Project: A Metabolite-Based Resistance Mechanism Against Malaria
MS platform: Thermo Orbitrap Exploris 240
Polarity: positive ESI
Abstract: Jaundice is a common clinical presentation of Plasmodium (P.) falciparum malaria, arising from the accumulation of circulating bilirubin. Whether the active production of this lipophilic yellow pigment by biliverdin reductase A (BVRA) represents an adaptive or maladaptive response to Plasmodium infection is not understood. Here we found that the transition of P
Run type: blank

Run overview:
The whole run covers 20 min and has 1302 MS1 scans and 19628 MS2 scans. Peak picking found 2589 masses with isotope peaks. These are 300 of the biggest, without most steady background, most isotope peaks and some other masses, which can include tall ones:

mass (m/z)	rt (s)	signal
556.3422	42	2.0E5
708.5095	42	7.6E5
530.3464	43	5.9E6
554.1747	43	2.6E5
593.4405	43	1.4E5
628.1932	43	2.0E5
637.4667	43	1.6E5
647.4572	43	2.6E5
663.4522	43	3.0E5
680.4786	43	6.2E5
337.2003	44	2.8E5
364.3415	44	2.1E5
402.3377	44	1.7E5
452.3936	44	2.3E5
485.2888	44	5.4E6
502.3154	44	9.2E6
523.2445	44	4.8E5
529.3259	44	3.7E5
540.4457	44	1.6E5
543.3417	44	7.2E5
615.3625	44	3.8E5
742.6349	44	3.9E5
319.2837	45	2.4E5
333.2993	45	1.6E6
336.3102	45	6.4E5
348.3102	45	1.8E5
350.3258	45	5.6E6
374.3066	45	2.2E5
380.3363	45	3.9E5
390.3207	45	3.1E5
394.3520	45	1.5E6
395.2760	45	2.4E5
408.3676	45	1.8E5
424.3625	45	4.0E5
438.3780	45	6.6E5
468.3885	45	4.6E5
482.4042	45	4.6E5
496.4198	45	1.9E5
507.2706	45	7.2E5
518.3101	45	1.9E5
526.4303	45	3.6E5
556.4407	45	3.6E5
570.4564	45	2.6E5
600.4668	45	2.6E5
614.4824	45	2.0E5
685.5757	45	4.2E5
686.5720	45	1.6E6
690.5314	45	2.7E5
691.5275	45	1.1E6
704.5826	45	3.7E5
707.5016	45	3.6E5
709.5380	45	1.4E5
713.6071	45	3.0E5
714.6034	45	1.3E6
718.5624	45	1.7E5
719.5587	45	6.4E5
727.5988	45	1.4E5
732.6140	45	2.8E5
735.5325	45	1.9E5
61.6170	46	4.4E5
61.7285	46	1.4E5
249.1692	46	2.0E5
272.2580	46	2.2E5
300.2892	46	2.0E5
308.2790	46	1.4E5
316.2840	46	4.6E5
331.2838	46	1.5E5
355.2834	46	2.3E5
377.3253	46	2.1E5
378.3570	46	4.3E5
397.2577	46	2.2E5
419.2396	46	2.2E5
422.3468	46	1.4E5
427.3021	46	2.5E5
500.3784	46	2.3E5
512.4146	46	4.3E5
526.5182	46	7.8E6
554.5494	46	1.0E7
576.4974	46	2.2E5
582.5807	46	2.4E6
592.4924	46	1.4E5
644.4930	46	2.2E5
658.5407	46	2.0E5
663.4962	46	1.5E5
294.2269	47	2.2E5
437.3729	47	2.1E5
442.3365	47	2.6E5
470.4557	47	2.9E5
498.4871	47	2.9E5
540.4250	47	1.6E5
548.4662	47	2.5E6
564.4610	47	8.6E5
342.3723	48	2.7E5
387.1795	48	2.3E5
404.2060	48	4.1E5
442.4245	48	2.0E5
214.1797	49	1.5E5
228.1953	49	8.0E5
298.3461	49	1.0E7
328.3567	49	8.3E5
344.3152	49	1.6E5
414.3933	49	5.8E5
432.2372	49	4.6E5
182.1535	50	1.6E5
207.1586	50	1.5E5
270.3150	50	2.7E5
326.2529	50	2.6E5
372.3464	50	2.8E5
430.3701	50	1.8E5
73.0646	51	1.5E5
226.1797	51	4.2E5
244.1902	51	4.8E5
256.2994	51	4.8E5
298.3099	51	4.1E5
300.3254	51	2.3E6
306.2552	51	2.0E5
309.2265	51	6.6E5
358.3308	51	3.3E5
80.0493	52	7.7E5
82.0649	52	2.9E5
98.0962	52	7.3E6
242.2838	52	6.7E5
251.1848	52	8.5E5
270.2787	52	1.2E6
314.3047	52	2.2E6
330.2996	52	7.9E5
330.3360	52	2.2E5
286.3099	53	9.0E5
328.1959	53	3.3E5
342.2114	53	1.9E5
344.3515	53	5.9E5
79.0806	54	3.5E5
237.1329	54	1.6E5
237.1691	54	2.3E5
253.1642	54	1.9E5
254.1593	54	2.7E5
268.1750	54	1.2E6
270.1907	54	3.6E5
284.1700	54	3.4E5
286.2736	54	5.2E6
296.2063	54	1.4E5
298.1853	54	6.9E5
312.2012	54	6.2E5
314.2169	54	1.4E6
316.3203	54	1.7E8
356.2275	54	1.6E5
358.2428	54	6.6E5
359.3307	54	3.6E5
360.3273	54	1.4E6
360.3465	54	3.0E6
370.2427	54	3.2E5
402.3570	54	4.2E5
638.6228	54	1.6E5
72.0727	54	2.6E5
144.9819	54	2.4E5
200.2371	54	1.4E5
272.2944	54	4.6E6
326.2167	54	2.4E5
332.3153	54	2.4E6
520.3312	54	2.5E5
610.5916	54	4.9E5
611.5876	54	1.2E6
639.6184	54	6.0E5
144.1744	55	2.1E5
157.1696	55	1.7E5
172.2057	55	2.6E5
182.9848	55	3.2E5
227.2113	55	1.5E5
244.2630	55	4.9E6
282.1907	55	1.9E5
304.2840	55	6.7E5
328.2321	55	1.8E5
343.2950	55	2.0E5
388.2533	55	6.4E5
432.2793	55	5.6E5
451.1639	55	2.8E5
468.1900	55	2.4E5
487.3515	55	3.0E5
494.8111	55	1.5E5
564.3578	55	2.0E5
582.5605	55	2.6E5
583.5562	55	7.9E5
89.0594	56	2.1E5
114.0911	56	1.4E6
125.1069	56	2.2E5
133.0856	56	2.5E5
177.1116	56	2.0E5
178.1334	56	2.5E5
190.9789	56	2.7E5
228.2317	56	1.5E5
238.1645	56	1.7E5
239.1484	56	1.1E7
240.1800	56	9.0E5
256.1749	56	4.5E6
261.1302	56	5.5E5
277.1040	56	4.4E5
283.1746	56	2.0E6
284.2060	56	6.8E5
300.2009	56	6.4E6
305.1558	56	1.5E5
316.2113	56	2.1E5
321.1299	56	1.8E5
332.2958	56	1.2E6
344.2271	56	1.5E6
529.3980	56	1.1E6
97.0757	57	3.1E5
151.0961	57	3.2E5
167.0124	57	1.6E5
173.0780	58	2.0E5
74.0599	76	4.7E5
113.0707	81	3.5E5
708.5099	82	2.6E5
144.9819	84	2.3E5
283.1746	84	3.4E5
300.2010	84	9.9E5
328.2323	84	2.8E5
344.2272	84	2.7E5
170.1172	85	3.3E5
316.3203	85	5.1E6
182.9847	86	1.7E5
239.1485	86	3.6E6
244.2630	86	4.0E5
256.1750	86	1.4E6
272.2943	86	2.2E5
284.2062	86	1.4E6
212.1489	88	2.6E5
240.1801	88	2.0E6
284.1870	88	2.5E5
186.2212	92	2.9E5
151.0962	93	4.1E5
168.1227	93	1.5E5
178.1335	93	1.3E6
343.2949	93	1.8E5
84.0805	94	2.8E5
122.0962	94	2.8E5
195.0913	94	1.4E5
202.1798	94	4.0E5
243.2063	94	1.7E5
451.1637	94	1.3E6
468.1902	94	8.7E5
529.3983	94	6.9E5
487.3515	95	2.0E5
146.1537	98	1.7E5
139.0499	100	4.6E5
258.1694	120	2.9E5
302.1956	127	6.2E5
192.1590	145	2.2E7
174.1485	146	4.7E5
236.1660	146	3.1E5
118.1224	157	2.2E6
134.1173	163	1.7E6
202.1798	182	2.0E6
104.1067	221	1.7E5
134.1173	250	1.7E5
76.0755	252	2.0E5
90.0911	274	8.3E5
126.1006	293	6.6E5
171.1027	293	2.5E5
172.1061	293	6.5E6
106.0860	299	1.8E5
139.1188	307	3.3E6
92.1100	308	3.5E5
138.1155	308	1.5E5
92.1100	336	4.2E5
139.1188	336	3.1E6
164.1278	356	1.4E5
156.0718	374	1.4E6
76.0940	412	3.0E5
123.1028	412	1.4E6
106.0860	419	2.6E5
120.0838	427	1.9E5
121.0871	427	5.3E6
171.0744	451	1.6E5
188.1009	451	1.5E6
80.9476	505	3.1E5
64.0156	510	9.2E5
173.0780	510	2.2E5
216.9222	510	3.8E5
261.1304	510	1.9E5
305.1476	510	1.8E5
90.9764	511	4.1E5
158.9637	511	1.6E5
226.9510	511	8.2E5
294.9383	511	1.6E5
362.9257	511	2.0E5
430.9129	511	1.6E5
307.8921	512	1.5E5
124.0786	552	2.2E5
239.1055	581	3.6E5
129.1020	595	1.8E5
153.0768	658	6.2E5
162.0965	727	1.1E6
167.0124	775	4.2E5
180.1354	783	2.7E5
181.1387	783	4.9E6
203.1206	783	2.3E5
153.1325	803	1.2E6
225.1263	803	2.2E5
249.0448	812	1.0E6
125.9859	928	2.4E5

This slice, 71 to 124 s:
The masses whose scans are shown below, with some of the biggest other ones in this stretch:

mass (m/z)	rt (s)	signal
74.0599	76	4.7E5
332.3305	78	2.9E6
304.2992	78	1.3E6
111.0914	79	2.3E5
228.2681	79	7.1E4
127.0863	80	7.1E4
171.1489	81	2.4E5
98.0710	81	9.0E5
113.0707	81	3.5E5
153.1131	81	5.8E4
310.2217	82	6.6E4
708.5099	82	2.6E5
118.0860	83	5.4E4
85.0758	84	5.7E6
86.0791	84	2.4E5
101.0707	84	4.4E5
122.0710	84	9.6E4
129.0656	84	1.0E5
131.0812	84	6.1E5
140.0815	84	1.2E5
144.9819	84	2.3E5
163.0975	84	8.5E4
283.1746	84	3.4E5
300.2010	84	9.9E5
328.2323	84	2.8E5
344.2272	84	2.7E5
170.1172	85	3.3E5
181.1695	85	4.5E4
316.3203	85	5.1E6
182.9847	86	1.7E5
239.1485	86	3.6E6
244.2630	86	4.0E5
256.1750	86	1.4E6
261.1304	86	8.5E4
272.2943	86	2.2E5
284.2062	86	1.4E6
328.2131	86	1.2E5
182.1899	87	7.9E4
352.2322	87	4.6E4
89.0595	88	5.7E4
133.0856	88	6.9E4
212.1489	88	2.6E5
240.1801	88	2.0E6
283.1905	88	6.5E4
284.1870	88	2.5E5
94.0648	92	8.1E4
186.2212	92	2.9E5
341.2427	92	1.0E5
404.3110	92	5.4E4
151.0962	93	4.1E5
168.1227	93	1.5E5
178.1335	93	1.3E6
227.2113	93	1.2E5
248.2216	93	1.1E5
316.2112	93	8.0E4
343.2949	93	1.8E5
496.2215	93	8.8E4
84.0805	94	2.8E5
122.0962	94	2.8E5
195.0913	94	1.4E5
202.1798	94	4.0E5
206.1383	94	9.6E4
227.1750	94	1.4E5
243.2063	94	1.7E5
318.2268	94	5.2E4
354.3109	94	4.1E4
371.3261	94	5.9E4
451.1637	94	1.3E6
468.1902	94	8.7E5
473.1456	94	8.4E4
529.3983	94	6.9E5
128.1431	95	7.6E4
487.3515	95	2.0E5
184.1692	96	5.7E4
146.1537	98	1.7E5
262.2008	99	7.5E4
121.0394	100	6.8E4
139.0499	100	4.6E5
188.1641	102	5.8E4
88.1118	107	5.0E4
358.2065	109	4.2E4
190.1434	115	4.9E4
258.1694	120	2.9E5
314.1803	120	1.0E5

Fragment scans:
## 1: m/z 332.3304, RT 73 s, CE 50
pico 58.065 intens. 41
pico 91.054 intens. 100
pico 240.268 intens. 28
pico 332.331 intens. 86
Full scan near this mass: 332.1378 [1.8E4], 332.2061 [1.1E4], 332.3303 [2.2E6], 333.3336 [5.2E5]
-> [M]+ of C23H42N: Benzyl-dimethyl-tetradecylammonium, CCCCCCCCCCCCCC[N+](C)(C)Cc1ccccc1, or an isomer much like it. Class: Benzene and substituted derivatives.
Peak formulas, by exact mass: 58.065: C3H8N+; 91.054: C7H7+; 240.268: C16H34N+ loss of C7H8; 332.331: C23H42N+ (precursor)

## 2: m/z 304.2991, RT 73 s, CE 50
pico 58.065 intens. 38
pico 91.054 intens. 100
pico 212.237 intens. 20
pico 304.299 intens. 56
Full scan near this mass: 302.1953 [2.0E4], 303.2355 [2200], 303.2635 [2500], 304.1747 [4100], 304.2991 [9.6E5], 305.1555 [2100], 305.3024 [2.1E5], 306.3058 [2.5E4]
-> Composition C21H38N+; not identified further. Class: Benzene and substituted derivatives.
Peak formulas, by exact mass: 58.065: C3H8N+; 91.054: C7H7+; 212.237: C14H30N+ loss of C7H8; 304.299: C21H38N+ (precursor)

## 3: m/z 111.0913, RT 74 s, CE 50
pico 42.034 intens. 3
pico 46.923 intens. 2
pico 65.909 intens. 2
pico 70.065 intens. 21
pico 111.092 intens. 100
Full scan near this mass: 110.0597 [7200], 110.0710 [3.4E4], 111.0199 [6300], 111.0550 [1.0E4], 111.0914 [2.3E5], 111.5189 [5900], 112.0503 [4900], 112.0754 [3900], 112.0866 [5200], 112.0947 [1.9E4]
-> Composition C6H11N2+; not identified further.
Peak formulas, by exact mass: 42.034: C2H4N+ loss of C4H7N; 70.065: C4H8N+ loss of C2H3N; 111.092: C6H11N2+ (precursor)

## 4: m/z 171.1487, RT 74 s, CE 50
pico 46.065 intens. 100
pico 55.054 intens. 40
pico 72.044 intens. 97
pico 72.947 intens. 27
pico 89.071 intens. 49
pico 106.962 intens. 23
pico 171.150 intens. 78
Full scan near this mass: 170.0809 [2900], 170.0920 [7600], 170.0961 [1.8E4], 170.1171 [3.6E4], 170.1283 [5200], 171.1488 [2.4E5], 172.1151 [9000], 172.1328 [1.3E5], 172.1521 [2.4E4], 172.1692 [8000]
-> [M+H]+ of C9H18N2O: 3-Cyclohexyl-1,1-dimethylurea, CN(C)C(=O)NC1CCCCC1. Class: Organic carbonic acids and derivatives.
Ranked candidates for C9H18N2O [M+H]+: 3-Cyclohexyl-1,1-dimethylurea, CN(C)C(=O)NC1CCCCC1: 90%; not listed: 10%
Peak formulas, by exact mass: 46.065: C2H8N+; 55.054: C4H7+; 72.044: C3H6NO+ loss of C6H13N; 89.071: C3H9N2O+ loss of C6H10; 171.150: C9H19N2O+ (precursor)

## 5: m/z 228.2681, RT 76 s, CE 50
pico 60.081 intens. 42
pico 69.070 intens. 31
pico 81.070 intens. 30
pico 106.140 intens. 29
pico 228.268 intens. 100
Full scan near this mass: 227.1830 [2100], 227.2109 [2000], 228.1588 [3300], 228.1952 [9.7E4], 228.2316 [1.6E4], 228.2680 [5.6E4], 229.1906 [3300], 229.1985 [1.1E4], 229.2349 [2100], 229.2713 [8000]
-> Composition C15H34N+; not identified further. Class: Organonitrogen compounds.
Peak formulas, by exact mass: 60.081: C3H10N+; 69.070: C5H9+; 228.268: C15H34N+ (precursor)

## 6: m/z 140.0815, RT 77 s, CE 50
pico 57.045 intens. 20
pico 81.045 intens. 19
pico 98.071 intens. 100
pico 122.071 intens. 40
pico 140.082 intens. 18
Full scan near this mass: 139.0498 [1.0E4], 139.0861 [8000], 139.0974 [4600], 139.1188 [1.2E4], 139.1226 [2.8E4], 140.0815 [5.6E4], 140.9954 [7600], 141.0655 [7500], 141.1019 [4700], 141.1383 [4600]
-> Ion C6H10N3O+, likely [M+H]+ of C6H9N3O; structure open. Class: Organonitrogen compounds.
Ranked candidates: N-(2-methyl-1H-imidazol-5-yl)acetamide, CC(=O)Nc1cnc(C)[nH]1 as [M+H]+: 16%; N-(3-methyl-1H-imidazol-3-ium-5-yl)acetamide, CC(=O)Nc1c[n+](C)c[nH]1 as [M+H]+: 14%; not listed: 70%
Peak formulas, by exact mass: 57.045: C2H5N2+ loss of C4H5NO; 81.045: C4H5N2+ loss of C2H5NO; 98.071: C4H8N3+ loss of C2H2O; 122.071: C6H8N3+ loss of H2O; 140.082: C6H10N3O+ (precursor)

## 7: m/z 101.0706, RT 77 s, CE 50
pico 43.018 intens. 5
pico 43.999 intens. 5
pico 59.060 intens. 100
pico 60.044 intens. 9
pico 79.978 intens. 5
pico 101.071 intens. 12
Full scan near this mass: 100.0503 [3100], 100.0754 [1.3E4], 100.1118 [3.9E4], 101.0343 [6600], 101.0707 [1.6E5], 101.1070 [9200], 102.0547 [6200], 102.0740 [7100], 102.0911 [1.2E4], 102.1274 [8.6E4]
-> Ion C4H9N2O+, likely [M+H]+ of C4H8N2O; structure open.
Peak formulas, by exact mass: 43.018: C2H3O+ loss of C2H6N2; 59.060: C2H7N2+ loss of C2H2O; 60.044: C2H6NO+ loss of C2H3N; 101.071: C4H9N2O+ (precursor)

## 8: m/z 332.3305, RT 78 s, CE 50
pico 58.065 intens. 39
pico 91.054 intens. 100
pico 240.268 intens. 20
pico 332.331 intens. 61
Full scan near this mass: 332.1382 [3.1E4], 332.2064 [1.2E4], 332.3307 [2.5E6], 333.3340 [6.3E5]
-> [M]+ of C23H42N: Benzyl-dimethyl-tetradecylammonium, CCCCCCCCCCCCCC[N+](C)(C)Cc1ccccc1, or an isomer much like it. Class: Benzene and substituted derivatives.
Peak formulas, by exact mass: 58.065: C3H8N+; 91.054: C7H7+; 240.268: C16H34N+ loss of C7H8; 332.331: C23H42N+ (precursor)

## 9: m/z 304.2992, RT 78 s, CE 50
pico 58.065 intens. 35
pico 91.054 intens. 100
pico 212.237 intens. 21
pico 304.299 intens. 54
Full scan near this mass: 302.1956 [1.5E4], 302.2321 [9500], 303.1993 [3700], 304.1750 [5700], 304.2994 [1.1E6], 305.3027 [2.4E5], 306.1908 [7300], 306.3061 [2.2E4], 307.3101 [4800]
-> [M]+ of C21H38N: Benzododecinium, CCCCCCCCCCCC[N+](C)(C)Cc1ccccc1, or an isomer much like it. Class: Benzene and substituted derivatives.
Peak formulas, by exact mass: 58.065: C3H8N+; 91.054: C7H7+; 212.237: C14H30N+ loss of C7H8; 304.299: C21H38N+ (precursor)

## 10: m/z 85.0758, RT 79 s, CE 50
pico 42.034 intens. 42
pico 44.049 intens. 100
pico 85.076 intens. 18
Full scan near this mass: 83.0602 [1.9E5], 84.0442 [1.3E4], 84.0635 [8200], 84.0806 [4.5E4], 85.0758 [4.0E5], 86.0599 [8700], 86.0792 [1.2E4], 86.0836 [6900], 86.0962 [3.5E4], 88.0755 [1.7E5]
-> Composition C4H9N2+; not identified further.
Peak formulas, by exact mass: 42.034: C2H4N+ loss of C2H5N; 44.049: C2H6N+ loss of C2H3N; 85.076: C4H9N2+ (precursor)

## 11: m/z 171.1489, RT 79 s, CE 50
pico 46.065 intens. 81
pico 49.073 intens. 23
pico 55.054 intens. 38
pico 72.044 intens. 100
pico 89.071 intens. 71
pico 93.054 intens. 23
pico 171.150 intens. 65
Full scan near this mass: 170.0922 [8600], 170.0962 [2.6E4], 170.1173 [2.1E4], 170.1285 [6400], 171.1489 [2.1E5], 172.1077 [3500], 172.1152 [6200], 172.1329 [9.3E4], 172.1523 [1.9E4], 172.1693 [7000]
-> [M+H]+ of C9H18N2O: 3-Cyclohexyl-1,1-dimethylurea, CN(C)C(=O)NC1CCCCC1. Class: Organic carbonic acids and derivatives.
Ranked candidates for C9H18N2O [M+H]+: 3-Cyclohexyl-1,1-dimethylurea, CN(C)C(=O)NC1CCCCC1: 90%; not listed: 10%
Peak formulas, by exact mass: 46.065: C2H8N+; 55.054: C4H7+; 72.044: C3H6NO+ loss of C6H13N; 89.071: C3H9N2O+ loss of C6H10; 171.150: C9H19N2O+ (precursor)

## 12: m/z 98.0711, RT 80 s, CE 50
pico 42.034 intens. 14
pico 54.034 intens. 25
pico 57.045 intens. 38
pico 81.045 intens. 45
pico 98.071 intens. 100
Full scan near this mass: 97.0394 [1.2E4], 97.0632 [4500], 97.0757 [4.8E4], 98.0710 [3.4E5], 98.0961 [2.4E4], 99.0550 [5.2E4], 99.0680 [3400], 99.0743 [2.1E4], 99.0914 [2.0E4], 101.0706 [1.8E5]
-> Composition C4H8N3+; not identified further.
Peak formulas, by exact mass: 42.034: C2H4N+ loss of C2H4N2; 54.034: C3H4N+ loss of CH4N2; 57.045: C2H5N2+ loss of C2H3N; 81.045: C4H5N2+ loss of NH3; 98.071: C4H8N3+ (precursor)

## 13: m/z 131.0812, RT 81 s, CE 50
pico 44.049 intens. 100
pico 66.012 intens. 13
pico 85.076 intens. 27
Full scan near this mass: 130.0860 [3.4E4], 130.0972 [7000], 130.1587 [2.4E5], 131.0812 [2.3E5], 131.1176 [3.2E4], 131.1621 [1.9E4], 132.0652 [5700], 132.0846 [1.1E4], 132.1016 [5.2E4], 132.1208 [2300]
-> Composition C5H11N2O2+; not identified further. Class: Carboxylic acids and derivatives.
Ranked candidates for C5H10N2O2 [M+H]+: piperazine-2-carboxylic acid, O=C(O)C1CNCCN1: 13%; Cucurbitin, NC1(C(=O)O)CCNC1: 8%; NC1CNC(C(=O)O)C1: 3%; not listed: 76%
Peak formulas, by exact mass: 44.049: C2H6N+ loss of C3H5NO2; 85.076: C4H9N2+ loss of CH2O2

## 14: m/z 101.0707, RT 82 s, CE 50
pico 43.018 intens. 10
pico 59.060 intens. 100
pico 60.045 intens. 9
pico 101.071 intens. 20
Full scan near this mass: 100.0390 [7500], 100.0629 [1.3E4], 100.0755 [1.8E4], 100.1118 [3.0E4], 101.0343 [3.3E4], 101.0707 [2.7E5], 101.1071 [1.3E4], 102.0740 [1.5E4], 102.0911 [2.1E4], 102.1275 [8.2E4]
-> Ion C4H9N2O+, likely [M+H]+ of C4H8N2O; structure open.
Peak formulas, by exact mass: 43.018: C2H3O+ loss of C2H6N2; 59.060: C2H7N2+ loss of C2H2O; 60.045: C2H6NO+ loss of C2H3N; 101.071: C4H9N2O+ (precursor)

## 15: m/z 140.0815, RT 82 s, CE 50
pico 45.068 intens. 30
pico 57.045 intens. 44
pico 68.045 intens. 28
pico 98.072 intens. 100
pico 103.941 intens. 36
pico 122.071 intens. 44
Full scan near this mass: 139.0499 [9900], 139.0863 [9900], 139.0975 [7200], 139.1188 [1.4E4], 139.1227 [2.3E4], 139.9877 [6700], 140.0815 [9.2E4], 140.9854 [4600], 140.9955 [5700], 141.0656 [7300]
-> Ion C6H10N3O+, likely [M+H]+ of C6H9N3O; structure open. Class: Organonitrogen compounds.
Ranked candidates: N-(2-methyl-1H-imidazol-5-yl)acetamide, CC(=O)Nc1cnc(C)[nH]1 as [M+H]+: 15%; N-(3-methyl-1H-imidazol-3-ium-5-yl)acetamide, CC(=O)Nc1c[n+](C)c[nH]1 as [M+H]+: 14%; not listed: 71%
Peak formulas, by exact mass: 57.045: C2H5N2+ loss of C4H5NO; 98.072: C4H8N3+ loss of C2H2O; 122.071: C6H8N3+ loss of H2O

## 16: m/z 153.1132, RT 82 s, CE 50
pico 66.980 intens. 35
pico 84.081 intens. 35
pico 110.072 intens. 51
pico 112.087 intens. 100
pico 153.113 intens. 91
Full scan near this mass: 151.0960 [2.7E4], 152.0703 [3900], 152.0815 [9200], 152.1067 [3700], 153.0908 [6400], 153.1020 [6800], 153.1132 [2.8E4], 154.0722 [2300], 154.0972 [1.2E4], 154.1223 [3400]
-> Composition C7H13N4+; not identified further.
Peak formulas, by exact mass: 84.081: C5H10N+ loss of C2H3N3; 110.072: C5H8N3+ loss of C2H5N; 112.087: C5H10N3+ loss of C2H3N; 153.113: C7H13N4+ (precursor)

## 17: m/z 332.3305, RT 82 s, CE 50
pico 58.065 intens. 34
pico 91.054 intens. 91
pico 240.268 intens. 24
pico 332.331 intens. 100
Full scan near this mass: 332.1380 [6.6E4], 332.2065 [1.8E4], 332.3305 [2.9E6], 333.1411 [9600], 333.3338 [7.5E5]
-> [M]+ of C23H42N: Benzyl-dimethyl-tetradecylammonium, CCCCCCCCCCCCCC[N+](C)(C)Cc1ccccc1, or an isomer much like it. Class: Benzene and substituted derivatives.
Peak formulas, by exact mass: 58.065: C3H8N+; 91.054: C7H7+; 240.268: C16H34N+ loss of C7H8; 332.331: C23H42N+ (precursor)

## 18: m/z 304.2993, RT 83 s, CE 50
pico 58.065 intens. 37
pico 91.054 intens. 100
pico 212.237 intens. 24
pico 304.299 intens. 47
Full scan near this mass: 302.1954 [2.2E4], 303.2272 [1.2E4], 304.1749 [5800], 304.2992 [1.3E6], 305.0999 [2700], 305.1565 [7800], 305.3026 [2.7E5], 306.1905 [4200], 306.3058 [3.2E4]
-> [M]+ of C21H38N: Benzododecinium, CCCCCCCCCCCC[N+](C)(C)Cc1ccccc1, or an isomer much like it. Class: Benzene and substituted derivatives.
Peak formulas, by exact mass: 58.065: C3H8N+; 91.054: C7H7+; 212.237: C14H30N+ loss of C7H8; 304.299: C21H38N+ (precursor)

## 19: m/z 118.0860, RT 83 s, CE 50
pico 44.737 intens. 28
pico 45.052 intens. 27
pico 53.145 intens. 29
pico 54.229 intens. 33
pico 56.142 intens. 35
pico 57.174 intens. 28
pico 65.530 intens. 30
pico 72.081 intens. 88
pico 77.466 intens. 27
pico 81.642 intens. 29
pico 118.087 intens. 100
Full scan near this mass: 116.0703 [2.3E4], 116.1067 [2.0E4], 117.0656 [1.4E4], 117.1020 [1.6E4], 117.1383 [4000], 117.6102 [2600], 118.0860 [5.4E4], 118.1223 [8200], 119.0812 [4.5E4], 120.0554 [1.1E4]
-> Composition C5H12NO2+; not identified further. This scan alone may not settle the call. Some main peaks are unassigned, so the spectrum may be mixed.

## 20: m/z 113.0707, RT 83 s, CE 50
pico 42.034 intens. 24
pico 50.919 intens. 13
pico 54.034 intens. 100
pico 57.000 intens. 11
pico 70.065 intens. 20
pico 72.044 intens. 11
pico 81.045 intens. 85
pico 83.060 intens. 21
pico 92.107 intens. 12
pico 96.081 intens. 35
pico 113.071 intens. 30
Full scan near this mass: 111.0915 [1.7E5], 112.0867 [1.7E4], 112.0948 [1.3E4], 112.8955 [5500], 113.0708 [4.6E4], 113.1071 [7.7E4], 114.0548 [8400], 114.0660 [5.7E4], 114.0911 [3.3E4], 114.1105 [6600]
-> Ion C5H9N2O+, likely [M+H]+ of C5H8N2O; structure open. The spectrum may be mixed.
Peak formulas, by exact mass: 42.034: C2H4N+ loss of C3H5NO; 54.034: C3H4N+ loss of C2H5NO; 70.065: C4H8N+ loss of HNCO; 72.044: C3H6NO+ loss of C2H3N; 81.045: C4H5N2+ loss of CH4O; 83.060: C4H7N2+ loss of CH2O; 113.071: C5H9N2O+ (precursor)

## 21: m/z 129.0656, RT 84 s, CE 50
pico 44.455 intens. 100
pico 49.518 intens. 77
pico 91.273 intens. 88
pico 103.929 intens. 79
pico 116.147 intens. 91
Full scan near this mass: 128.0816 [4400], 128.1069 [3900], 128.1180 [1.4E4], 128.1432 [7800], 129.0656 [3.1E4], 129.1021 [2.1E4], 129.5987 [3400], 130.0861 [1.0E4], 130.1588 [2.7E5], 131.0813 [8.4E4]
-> Composition C5H9N2O2+; not identified further. This scan alone may not settle the call. Some main peaks are unassigned, so the spectrum may be mixed.

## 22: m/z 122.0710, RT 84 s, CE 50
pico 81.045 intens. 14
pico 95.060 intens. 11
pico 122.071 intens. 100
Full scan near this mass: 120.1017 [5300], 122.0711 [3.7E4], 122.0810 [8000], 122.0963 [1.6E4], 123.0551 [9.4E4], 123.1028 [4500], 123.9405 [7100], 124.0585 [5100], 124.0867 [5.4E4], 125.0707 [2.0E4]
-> Composition C6H8N3+; not identified further.
Peak formulas, by exact mass: 81.045: C4H5N2+ loss of C2H3N; 95.060: C5H7N2+ loss of HCN; 122.071: C6H8N3+ (precursor)

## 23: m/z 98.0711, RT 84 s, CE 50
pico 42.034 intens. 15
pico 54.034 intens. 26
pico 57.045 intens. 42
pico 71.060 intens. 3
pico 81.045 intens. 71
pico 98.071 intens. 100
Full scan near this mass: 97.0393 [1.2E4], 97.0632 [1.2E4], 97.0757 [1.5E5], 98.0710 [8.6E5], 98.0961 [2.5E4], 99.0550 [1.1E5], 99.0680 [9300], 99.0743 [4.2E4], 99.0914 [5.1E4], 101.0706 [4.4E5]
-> Composition C4H8N3+; not identified further.
Peak formulas, by exact mass: 42.034: C2H4N+ loss of C2H4N2; 54.034: C3H4N+ loss of CH4N2; 57.045: C2H5N2+ loss of C2H3N; 71.060: C3H7N2+ loss of HCN; 81.045: C4H5N2+ loss of NH3; 98.071: C4H8N3+ (precursor)

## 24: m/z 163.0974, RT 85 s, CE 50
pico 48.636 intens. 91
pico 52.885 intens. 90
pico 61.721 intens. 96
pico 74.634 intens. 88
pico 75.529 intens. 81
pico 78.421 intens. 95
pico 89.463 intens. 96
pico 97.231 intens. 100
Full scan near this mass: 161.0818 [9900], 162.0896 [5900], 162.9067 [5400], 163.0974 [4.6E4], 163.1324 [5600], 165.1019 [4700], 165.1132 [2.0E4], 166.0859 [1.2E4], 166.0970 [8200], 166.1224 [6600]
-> Composition C8H11N4+; not identified further. This scan alone may not settle the call. Some main peaks are unassigned, so the spectrum may be mixed.

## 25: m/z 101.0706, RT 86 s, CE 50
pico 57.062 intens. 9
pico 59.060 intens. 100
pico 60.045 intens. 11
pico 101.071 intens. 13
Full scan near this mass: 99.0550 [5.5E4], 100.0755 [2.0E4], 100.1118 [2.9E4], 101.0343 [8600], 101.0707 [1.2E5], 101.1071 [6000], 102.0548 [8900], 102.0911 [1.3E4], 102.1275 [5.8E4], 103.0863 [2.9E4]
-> Composition C4H9N2O+; not identified further.
Peak formulas, by exact mass: 59.060: C2H7N2+ loss of C2H2O; 60.045: C2H6NO+ loss of C2H3N; 101.071: C4H9N2O+ (precursor)

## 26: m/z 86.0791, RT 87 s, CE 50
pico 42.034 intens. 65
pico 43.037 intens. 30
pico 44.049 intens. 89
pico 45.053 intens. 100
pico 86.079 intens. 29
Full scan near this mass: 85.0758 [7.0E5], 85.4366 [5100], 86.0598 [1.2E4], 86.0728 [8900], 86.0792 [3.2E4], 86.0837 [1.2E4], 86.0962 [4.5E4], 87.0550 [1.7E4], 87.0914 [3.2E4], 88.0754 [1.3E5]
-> Composition C4H9N2+; not identified further. What was isolated is the M+1 isotope of that ion. The spectrum may be mixed.

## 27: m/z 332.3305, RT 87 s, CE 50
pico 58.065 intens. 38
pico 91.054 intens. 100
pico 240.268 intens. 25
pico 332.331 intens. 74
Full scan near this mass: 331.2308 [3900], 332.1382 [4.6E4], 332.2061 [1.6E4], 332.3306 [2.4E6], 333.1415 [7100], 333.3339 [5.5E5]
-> [M]+ of C23H42N: Benzyl-dimethyl-tetradecylammonium, CCCCCCCCCCCCCC[N+](C)(C)Cc1ccccc1, or an isomer much like it. Class: Benzene and substituted derivatives.
Peak formulas, by exact mass: 58.065: C3H8N+; 91.054: C7H7+; 240.268: C16H34N+ loss of C7H8; 332.331: C23H42N+ (precursor)

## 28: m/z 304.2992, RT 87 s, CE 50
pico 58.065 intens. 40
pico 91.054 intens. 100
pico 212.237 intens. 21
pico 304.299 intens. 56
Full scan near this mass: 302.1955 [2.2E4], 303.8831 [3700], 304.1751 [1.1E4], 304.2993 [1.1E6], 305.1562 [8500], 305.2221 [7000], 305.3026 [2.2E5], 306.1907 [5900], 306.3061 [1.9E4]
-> Composition C21H38N+; not identified further. Class: Benzene and substituted derivatives.
Peak formulas, by exact mass: 58.065: C3H8N+; 91.054: C7H7+; 212.237: C14H30N+ loss of C7H8; 304.299: C21H38N+ (precursor)

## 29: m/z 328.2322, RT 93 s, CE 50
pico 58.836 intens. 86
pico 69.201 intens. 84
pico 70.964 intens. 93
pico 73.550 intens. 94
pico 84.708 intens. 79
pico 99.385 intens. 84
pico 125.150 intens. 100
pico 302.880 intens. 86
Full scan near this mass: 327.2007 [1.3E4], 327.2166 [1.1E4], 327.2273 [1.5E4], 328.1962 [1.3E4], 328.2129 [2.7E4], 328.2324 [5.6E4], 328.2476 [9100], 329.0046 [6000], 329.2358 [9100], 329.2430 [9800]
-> Composition C14H34NO7+; not identified further. This scan alone may not settle the call. Some main peaks are unassigned, so the spectrum may be mixed. The spectrum may be mixed.

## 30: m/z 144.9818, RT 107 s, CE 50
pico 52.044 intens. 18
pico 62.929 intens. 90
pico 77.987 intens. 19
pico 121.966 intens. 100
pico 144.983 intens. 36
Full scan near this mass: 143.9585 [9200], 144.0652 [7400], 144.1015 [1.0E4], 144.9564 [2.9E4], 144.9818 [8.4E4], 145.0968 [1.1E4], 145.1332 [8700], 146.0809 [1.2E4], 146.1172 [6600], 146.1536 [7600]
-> Reads as inorganic or metal-containing ion.

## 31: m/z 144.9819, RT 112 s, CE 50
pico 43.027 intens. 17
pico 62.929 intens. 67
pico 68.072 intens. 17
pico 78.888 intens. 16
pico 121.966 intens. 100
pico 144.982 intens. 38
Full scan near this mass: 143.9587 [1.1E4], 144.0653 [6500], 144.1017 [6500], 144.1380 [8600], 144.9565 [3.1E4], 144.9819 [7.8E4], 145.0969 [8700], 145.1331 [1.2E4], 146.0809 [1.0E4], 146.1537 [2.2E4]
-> Reads as inorganic or metal-containing ion.

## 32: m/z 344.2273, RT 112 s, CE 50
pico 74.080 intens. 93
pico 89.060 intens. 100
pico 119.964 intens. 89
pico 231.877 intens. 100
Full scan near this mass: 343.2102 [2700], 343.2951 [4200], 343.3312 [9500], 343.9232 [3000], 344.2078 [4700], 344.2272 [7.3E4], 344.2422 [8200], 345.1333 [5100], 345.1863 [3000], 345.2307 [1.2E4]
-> Tentatively heptaethylene glycol, OCCOCCOCCOCCOCCOCCOCCO or a related isomer (C14H30O8, [M+NH4]+). Some main peaks are unassigned, so the spectrum may be mixed.

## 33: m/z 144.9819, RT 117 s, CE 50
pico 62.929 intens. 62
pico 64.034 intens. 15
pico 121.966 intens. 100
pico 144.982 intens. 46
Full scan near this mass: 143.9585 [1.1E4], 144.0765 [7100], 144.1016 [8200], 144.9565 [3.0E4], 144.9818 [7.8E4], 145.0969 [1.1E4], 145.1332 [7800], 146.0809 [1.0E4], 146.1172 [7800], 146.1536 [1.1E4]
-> Reads as inorganic or metal-containing ion. This scan alone may not settle the call.

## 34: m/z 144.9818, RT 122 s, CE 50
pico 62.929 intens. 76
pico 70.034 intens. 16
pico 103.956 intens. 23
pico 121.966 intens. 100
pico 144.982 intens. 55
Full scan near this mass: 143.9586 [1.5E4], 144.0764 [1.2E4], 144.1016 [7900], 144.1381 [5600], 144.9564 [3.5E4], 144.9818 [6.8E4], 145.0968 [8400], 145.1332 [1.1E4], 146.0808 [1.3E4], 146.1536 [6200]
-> Reads as inorganic or metal-containing ion.

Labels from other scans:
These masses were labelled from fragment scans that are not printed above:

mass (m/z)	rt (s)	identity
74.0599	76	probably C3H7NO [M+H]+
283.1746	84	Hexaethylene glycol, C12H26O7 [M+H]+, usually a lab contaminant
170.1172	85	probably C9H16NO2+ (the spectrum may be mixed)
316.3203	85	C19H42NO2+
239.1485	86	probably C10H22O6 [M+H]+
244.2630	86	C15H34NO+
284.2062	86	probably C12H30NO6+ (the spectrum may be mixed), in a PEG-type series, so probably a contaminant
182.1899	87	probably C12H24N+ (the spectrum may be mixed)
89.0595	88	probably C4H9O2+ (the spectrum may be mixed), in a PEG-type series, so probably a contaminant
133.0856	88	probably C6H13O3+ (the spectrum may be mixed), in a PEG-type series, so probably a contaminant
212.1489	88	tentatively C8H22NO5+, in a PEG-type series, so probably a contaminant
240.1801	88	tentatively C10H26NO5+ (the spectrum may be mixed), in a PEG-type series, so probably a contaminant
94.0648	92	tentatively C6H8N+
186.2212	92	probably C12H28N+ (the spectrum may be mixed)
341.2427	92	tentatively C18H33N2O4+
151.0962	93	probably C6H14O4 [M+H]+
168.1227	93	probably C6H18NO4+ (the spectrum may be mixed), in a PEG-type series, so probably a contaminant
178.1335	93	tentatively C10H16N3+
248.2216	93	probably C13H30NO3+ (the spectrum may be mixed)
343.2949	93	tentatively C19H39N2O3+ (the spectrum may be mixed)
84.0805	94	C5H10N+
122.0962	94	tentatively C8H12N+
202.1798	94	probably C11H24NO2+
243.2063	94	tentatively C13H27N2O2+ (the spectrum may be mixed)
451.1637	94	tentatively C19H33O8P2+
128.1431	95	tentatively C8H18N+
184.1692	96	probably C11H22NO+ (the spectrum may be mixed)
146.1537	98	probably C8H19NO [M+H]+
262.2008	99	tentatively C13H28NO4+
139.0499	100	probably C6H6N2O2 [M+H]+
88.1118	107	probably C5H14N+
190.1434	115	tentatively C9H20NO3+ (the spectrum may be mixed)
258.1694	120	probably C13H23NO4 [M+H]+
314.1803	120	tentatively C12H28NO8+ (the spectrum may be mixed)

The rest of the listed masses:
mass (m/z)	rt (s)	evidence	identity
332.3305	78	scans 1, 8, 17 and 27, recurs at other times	Benzyl-dimethyl-tetradecylammonium or an isomer, C23H42N [M]+, usually a lab contaminant (perhaps background, or a peak's tail)
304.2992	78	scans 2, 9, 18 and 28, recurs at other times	Benzododecinium or an isomer, C21H38N [M]+, usually a lab contaminant (perhaps background, or a peak's tail)
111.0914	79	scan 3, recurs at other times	C6H11N2+ (perhaps background, or a peak's tail)
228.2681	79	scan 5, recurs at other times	C15H34N+ (perhaps background, or a peak's tail)
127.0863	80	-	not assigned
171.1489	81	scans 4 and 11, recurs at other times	3-Cyclohexyl-1,1-dimethylurea, C9H18N2O [M+H]+ (perhaps background, or a peak's tail)
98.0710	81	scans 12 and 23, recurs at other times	C4H8N3+ (perhaps background, or a peak's tail)
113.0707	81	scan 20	probably C5H8N2O [M+H]+ (the spectrum may be mixed)
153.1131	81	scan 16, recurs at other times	C7H13N4+ (perhaps background, or a peak's tail)
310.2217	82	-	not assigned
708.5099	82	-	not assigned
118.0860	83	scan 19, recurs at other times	probably C5H12NO2+ (the spectrum may be mixed) (perhaps background, or a peak's tail)
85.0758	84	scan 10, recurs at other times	C4H9N2+ (perhaps background, or a peak's tail)
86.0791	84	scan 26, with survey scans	probably an isotope peak of 84.0805
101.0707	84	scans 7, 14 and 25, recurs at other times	probably C4H8N2O [M+H]+ (perhaps background, or a peak's tail)
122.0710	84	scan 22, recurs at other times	C6H8N3+ (perhaps background, or a peak's tail)
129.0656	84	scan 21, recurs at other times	probably C5H9N2O2+ (the spectrum may be mixed) (perhaps background, or a peak's tail)
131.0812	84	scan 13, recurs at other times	C5H11N2O2+ (perhaps background, or a peak's tail)
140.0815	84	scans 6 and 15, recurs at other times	probably C6H9N3O [M+H]+ (perhaps background, or a peak's tail)
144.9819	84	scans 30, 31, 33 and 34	probably an inorganic or metal-containing ion
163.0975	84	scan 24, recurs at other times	probably C8H11N4+ (the spectrum may be mixed) (perhaps background, or a peak's tail)
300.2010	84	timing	probably [M+NH4]+ of the molecule that gives 283.1746 (Hexaethylene glycol), usually a lab contaminant
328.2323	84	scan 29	probably C14H34NO7+ (the spectrum may be mixed), in a PEG-type series, so probably a contaminant
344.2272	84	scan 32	tentatively heptaethylene glycol or an isomer, C14H30O8 [M+NH4]+ (the spectrum may be mixed), usually a lab contaminant
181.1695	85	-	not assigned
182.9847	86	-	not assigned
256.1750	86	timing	probably [M+NH4]+ of the molecule that gives 239.1485 (C10H22O6)
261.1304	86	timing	probably [M+Na]+ of the molecule that gives 239.1485 (C10H22O6)
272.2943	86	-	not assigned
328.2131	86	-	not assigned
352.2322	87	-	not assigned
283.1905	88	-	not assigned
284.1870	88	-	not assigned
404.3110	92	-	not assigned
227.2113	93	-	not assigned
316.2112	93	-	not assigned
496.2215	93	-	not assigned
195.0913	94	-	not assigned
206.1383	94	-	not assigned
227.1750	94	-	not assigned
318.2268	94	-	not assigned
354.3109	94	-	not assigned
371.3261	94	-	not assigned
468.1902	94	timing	probably [M+NH4]+ of the molecule that gives 451.1637 (tentatively C19H32O8P2)
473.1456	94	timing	probably [M+Na]+ of the molecule that gives 451.1637 (tentatively C19H32O8P2)
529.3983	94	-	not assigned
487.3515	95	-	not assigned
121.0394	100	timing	probably [M+H-H2O]+ of the molecule that gives 139.0499 (C6H6N2O2)
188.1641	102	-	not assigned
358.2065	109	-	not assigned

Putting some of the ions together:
- At 84 s, 2 masses probably come from one molecule, Hexaethylene glycol (C12H26O7), usually a lab contaminant: 283.1746 [M+H]+ and 300.2010 [M+NH4]+.
- At 86 s, 3 masses probably come from one molecule, C10H22O6: 239.1485 [M+H]+, 261.1304 [M+Na]+ and 256.1750 [M+NH4]+.
- At 94 s, 3 masses probably come from one molecule, C19H32O8P2: 451.1637 [M+H]+, 473.1456 [M+Na]+ and 468.1902 [M+NH4]+.
- At 100 s, 2 masses probably come from one molecule, C6H6N2O2: 139.0499 [M+H]+ and 121.0394 [M+H-H2O]+.